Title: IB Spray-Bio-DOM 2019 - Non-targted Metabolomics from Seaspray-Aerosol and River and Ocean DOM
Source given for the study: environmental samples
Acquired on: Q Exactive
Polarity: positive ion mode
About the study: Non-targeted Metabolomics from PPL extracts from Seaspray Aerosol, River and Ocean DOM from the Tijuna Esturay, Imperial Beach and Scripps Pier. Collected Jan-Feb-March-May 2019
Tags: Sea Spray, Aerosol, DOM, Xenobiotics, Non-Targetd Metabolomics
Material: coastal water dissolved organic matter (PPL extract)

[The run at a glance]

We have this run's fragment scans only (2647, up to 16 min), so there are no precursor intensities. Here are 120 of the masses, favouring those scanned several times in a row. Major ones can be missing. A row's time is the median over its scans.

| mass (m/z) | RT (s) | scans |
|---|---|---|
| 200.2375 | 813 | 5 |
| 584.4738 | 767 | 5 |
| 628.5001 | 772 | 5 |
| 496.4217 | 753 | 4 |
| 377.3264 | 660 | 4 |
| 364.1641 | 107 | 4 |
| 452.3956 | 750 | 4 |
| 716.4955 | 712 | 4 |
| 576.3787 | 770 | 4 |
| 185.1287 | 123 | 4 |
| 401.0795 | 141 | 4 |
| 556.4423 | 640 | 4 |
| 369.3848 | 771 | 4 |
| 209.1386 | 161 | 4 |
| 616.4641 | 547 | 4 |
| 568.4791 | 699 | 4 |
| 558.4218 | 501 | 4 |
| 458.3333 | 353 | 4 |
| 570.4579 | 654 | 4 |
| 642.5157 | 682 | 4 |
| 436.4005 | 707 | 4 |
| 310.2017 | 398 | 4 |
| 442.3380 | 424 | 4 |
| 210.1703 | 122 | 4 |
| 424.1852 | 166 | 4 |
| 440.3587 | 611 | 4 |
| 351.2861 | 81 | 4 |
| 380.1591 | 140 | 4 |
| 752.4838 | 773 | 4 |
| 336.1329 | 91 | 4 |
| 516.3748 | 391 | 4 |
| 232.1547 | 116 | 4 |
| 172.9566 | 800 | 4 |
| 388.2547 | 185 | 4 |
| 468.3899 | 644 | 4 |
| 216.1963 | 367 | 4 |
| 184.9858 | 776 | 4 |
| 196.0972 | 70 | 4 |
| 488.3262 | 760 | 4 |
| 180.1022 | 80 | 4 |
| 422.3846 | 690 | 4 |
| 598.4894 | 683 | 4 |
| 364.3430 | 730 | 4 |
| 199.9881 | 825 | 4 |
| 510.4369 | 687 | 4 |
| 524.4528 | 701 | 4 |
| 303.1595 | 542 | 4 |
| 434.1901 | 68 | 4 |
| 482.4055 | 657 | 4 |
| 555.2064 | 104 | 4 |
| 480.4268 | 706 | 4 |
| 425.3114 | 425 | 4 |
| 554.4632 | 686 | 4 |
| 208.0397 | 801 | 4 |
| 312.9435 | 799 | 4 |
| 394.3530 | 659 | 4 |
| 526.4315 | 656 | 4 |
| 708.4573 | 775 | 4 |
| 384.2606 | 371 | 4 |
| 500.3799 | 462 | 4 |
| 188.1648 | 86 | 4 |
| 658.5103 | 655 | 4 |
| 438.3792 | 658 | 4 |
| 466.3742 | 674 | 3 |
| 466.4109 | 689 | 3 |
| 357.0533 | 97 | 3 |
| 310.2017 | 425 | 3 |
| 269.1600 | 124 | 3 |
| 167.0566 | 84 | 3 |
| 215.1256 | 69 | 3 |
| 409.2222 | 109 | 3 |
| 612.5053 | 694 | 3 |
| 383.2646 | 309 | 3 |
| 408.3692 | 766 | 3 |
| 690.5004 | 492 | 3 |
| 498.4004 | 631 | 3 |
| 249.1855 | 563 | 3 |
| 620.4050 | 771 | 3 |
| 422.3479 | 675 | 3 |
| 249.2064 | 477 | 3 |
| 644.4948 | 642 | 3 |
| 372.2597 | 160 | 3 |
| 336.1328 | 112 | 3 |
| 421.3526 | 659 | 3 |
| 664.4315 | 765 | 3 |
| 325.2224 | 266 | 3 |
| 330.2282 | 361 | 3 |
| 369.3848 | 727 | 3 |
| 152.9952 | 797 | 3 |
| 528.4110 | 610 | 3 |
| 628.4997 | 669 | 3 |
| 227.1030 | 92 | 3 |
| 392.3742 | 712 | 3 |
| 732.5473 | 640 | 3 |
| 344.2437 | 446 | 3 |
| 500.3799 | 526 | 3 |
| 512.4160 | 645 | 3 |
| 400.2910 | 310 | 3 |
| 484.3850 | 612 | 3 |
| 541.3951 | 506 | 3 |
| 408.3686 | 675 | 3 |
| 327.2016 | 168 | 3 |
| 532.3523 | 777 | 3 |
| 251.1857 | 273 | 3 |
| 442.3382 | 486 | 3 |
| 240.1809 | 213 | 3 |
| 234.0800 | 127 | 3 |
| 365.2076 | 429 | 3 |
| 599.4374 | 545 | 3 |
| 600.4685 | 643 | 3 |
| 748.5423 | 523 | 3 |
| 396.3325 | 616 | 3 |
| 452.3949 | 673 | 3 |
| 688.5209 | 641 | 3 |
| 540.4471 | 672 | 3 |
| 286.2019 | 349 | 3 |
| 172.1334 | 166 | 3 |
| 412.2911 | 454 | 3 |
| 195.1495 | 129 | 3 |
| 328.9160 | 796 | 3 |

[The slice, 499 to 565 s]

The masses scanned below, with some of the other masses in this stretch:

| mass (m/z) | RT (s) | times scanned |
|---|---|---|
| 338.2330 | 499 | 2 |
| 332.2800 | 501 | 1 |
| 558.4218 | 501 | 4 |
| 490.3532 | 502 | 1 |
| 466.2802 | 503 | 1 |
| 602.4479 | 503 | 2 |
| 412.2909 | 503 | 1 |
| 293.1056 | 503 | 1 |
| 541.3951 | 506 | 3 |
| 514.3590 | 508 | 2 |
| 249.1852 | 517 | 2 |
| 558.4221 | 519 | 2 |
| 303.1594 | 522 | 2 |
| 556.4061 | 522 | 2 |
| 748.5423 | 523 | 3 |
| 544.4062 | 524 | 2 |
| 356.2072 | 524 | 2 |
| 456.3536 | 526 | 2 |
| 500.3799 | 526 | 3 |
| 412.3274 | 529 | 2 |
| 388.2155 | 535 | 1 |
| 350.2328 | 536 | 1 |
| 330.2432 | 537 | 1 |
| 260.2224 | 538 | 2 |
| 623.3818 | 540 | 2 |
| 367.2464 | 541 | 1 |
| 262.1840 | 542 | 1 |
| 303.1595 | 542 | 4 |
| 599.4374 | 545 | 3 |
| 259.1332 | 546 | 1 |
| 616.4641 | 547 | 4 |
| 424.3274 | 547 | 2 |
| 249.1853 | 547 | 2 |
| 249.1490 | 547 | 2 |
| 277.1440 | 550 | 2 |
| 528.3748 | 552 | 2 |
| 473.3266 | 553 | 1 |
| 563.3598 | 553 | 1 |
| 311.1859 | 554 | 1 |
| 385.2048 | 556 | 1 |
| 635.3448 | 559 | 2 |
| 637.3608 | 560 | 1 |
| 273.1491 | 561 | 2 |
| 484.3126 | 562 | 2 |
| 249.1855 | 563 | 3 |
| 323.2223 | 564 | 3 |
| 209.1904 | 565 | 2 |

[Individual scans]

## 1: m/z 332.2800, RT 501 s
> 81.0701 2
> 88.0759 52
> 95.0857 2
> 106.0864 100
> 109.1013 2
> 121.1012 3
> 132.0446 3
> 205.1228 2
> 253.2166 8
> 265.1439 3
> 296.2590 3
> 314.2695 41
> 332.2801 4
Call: Fragment formulas: 314.2695 C18H36NO3+, 106.0864 C4H12NO2+, 88.0759 C4H10NO+. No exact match. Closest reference: 3-hydroxytetradecanoyl threonine, CCCCCCCCCCCC(O)CC(=O)NC(C(=O)O)C(C)O ([M+H]+ 346.2588), shifted by -13.9793 (+H2 -O). Ion C18H38NO4+, neutral C18H37NO4. The link is tentative.

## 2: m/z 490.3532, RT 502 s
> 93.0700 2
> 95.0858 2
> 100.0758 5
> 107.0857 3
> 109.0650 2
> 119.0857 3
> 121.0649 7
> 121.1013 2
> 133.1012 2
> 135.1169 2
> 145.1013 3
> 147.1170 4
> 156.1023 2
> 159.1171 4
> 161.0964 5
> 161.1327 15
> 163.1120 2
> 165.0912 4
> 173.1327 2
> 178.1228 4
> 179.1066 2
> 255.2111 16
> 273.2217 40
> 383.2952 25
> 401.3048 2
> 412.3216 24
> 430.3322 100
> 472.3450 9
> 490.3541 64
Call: Composition C29H48NO5+; not identified further. Class: Steroids and steroid derivatives.

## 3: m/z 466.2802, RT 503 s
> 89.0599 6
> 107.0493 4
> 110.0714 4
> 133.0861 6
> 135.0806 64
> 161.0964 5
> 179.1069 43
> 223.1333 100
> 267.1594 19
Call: C25H40NO7+; most likely C25H36O7 as [M+NH4]+. No structure assigned. Class: Benzene and substituted derivatives.
Candidates for C25H36O7 [M+NH4]+, with the chance of each: CC(C)(c1ccc(OCCOCCO)cc1)c1ccc(OCCOCCOCCO)cc1 (in silico) 21%; not listed 79%

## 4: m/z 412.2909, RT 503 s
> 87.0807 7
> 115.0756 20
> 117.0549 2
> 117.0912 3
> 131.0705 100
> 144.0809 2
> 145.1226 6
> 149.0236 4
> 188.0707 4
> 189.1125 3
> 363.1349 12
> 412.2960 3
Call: Fragments: 145.1226 C8H17O2+, 131.0705 C6H11O3+, 115.0756 C6H11O2+, 87.0807 C5H11O+. C19H42NO8+; most likely C19H38O8 as [M+NH4]+. No structure assigned.

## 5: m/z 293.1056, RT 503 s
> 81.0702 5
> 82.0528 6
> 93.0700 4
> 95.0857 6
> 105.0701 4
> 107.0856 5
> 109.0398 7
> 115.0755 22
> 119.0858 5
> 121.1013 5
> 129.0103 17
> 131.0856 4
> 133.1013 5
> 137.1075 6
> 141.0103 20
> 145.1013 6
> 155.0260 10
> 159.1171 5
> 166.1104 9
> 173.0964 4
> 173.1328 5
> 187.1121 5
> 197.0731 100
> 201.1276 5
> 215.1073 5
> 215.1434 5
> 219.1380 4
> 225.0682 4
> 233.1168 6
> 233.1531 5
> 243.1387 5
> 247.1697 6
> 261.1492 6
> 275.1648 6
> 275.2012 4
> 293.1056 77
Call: Climbazole, CC(C)(C)C(=O)C(Oc1ccc(Cl)cc1)n1ccnc1 or a close isomer (C15H17ClN2O2, [M+H]+).
Candidates for C15H17ClN2O2 [M+H]+, with the chance of each: Climbazole, CC(C)(C)C(=O)C(Oc1ccc(Cl)cc1)n1ccnc1 50%; not listed 50%

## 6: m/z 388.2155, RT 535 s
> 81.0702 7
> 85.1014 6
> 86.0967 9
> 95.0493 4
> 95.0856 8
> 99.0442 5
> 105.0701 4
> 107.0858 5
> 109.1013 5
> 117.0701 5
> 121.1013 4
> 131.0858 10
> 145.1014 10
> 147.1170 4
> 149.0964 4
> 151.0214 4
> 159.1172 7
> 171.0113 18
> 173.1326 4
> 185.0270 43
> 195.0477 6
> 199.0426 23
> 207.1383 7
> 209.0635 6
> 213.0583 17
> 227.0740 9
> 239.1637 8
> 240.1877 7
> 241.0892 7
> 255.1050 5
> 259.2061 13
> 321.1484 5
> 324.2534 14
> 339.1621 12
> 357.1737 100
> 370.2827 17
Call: C19H34NO5S+; most likely C19H30O5S as [M+NH4]+. No structure assigned.

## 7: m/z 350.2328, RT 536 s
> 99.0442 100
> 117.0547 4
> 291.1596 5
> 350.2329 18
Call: Composition C20H32NO4+; not identified further.

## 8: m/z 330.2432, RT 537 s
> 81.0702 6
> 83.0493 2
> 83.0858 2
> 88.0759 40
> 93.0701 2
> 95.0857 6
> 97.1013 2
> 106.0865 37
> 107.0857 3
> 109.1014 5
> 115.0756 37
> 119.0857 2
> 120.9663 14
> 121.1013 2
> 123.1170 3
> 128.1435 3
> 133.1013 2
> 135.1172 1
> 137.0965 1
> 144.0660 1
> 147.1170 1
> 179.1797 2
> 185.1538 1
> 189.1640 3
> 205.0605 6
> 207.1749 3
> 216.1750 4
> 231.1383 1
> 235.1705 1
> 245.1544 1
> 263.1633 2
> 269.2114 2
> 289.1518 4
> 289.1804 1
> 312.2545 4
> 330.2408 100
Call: Tentative formulas, best first: C21H32NO2+ 0.51. If right, neutral C21H31NO2, [M+H]+. If C21H32NO2+: fragment formulas: 115.0756 C6H11O2+, 88.0759 C4H10NO+.

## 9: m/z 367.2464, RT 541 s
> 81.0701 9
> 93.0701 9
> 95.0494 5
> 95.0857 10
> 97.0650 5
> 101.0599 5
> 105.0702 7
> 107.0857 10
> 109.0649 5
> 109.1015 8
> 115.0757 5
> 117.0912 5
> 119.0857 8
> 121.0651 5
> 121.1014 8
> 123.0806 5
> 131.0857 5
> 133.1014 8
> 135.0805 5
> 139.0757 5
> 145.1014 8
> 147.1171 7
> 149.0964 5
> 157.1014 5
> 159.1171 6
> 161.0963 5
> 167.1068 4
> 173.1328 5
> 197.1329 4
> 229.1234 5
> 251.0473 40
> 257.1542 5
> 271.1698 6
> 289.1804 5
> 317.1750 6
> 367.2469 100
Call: Composition C19H36NaO5+; not identified further. Class: Fatty Acyls. Another ion of the same compound would help confirm this.

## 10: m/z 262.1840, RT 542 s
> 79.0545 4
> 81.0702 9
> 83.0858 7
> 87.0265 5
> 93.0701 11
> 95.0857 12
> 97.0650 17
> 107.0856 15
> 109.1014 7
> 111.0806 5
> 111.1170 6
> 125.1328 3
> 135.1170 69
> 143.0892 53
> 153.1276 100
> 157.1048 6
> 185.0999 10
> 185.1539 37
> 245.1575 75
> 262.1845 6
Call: Best formula C13H27NO2S as [M+H]+; not identified further.

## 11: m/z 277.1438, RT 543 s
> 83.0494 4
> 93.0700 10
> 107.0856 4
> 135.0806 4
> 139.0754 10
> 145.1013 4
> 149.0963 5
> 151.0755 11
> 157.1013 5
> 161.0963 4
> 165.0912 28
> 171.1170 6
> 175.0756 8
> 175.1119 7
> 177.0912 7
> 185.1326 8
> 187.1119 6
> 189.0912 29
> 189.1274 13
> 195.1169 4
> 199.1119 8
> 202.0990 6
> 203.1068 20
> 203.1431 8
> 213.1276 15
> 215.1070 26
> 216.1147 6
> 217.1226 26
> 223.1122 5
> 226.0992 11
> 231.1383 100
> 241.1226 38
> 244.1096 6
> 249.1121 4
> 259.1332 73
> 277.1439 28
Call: Assigned ions: 259.1332 C16H19O3+, 241.1226 C16H17O2+, 231.1383 C15H19O2+, 217.1226 C14H17O2+, 189.0912 C12H13O2+, 165.0912 C10H13O2+. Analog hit: artemisinin | CC1CCC2C(C)C(=O)OC3OC4(C)CCC1C32OO4 | [M+H-H2O]+ | delta +12.0000 | +C. Ion formula C16H21O4+. Treat the relationship as a lead only.

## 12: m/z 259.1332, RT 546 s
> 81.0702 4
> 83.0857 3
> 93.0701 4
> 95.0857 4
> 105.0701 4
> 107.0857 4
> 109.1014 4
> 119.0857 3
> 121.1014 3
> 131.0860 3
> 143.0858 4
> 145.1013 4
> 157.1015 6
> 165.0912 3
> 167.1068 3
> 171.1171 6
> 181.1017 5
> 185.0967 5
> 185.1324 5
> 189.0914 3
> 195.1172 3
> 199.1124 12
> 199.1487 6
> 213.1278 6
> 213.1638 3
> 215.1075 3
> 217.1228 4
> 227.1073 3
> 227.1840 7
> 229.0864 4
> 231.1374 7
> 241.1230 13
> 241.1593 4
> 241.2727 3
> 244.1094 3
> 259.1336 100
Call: Assigned ions: 241.1230 C16H17O2+, 231.1374 C15H19O2+, 213.1278 C15H17O+, 199.1124 C14H15O+. Composition C16H19O3+; not identified further.

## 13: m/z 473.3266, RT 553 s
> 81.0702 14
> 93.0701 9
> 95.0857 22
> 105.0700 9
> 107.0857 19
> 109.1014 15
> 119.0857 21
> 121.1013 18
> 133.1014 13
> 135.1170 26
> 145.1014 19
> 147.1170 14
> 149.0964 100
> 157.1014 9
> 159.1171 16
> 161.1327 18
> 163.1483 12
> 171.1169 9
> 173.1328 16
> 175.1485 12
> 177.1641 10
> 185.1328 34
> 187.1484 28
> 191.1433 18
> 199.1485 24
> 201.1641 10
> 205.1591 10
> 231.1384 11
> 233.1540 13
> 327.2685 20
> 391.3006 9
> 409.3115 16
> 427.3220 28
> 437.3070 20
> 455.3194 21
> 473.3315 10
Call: C29H45O5+; most likely C29H44O5 as [M+H]+. No structure assigned.

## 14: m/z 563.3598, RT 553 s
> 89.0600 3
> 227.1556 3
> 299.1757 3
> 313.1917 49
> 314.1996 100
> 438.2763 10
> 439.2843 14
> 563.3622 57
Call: Tentative formulas, best first: C33H47N4O4+ 0.09.

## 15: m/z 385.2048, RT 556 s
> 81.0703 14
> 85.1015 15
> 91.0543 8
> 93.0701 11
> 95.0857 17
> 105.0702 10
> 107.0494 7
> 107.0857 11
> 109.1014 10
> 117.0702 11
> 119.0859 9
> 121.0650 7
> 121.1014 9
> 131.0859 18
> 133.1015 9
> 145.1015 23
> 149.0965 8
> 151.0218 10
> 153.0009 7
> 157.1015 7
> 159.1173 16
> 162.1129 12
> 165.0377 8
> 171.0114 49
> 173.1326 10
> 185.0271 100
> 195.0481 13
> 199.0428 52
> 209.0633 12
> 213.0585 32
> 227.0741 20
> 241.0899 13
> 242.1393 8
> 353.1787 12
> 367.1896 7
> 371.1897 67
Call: C20H33O5S+; most likely C20H32O5S as [M+H]+. No structure assigned.

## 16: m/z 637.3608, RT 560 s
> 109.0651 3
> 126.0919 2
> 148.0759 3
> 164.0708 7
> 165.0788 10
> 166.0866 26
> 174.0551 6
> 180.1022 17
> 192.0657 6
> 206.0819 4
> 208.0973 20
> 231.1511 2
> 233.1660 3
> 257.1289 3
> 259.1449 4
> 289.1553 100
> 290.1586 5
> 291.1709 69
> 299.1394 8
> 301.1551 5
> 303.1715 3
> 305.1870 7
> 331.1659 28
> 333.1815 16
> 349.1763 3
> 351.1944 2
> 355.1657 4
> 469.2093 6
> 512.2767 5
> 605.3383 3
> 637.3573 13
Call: C35H49N4O7+; most likely C35H48N4O7 as [M+H]+. No structure assigned. Class: Tetrapyrroles and derivatives.

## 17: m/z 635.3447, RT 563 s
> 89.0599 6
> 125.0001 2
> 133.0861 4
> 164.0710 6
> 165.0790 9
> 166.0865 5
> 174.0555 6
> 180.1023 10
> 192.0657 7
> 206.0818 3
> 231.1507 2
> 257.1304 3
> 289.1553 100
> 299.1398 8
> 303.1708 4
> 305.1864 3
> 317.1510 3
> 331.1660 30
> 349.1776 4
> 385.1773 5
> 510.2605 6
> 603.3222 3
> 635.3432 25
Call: C35H47N4O7+; most likely C35H46N4O7 as [M+H]+. No structure assigned. Class: Tetrapyrroles and derivatives.

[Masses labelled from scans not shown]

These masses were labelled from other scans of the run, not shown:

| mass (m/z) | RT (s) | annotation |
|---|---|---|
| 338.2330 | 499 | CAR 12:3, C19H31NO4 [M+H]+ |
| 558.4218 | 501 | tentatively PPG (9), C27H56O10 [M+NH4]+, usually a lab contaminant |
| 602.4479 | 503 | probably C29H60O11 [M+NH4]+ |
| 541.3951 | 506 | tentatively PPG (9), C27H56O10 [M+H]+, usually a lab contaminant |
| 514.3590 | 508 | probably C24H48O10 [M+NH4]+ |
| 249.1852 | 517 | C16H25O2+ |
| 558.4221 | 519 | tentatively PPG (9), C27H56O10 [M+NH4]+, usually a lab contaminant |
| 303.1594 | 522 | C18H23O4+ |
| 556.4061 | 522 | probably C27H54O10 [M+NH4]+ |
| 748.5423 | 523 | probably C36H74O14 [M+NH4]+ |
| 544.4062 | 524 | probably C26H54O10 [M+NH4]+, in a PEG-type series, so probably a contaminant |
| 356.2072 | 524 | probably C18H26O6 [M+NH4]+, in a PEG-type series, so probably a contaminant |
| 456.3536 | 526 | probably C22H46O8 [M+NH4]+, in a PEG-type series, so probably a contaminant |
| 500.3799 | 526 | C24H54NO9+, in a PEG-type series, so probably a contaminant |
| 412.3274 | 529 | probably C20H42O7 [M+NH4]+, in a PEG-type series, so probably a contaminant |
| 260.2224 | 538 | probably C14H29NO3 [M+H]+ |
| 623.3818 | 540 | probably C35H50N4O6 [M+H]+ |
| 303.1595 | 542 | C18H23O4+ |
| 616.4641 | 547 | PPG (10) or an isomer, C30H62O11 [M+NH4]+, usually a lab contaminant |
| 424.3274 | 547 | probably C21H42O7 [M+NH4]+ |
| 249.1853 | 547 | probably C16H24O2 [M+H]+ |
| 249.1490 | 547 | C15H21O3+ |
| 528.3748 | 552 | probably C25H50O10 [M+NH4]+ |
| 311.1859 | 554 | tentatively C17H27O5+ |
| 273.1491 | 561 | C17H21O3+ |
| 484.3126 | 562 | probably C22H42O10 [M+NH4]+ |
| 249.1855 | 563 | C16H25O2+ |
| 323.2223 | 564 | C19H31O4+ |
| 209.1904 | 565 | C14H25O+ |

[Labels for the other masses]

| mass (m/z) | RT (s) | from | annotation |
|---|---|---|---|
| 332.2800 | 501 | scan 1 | probably C18H37NO4 [M+H]+ |
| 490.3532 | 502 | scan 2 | C29H48NO5+ |
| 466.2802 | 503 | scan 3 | probably C25H36O7 [M+NH4]+ |
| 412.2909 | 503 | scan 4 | probably C19H38O8 [M+NH4]+ |
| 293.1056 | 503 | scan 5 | Climbazole or an isomer, C15H17ClN2O2 [M+H]+ |
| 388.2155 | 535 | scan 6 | probably C19H30O5S [M+NH4]+ |
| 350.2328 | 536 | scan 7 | C20H32NO4+ |
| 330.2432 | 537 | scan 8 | unknown |
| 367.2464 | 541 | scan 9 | probably C19H36NaO5+ |
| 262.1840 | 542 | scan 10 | probably C13H27NO2S [M+H]+ |
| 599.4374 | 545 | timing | probably [M+H]+ of the molecule that gives 616.4641 (PPG (10) or an isomer), usually a lab contaminant |
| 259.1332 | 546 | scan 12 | C16H19O3+ |
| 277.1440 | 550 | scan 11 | C16H21O4+ |
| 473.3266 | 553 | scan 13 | probably C29H44O5 [M+H]+ |
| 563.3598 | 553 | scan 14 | unknown |
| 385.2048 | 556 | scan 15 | probably C20H32O5S [M+H]+ |
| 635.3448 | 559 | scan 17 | probably C35H46N4O7 [M+H]+ |
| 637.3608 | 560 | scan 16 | probably C35H48N4O7 [M+H]+ |

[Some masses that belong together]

- At 547 s, 2 masses probably come from one molecule, PPG (10) or an isomer (C30H62O11), usually a lab contaminant: 616.4641 [M+NH4]+ and 599.4374 [M+H]+.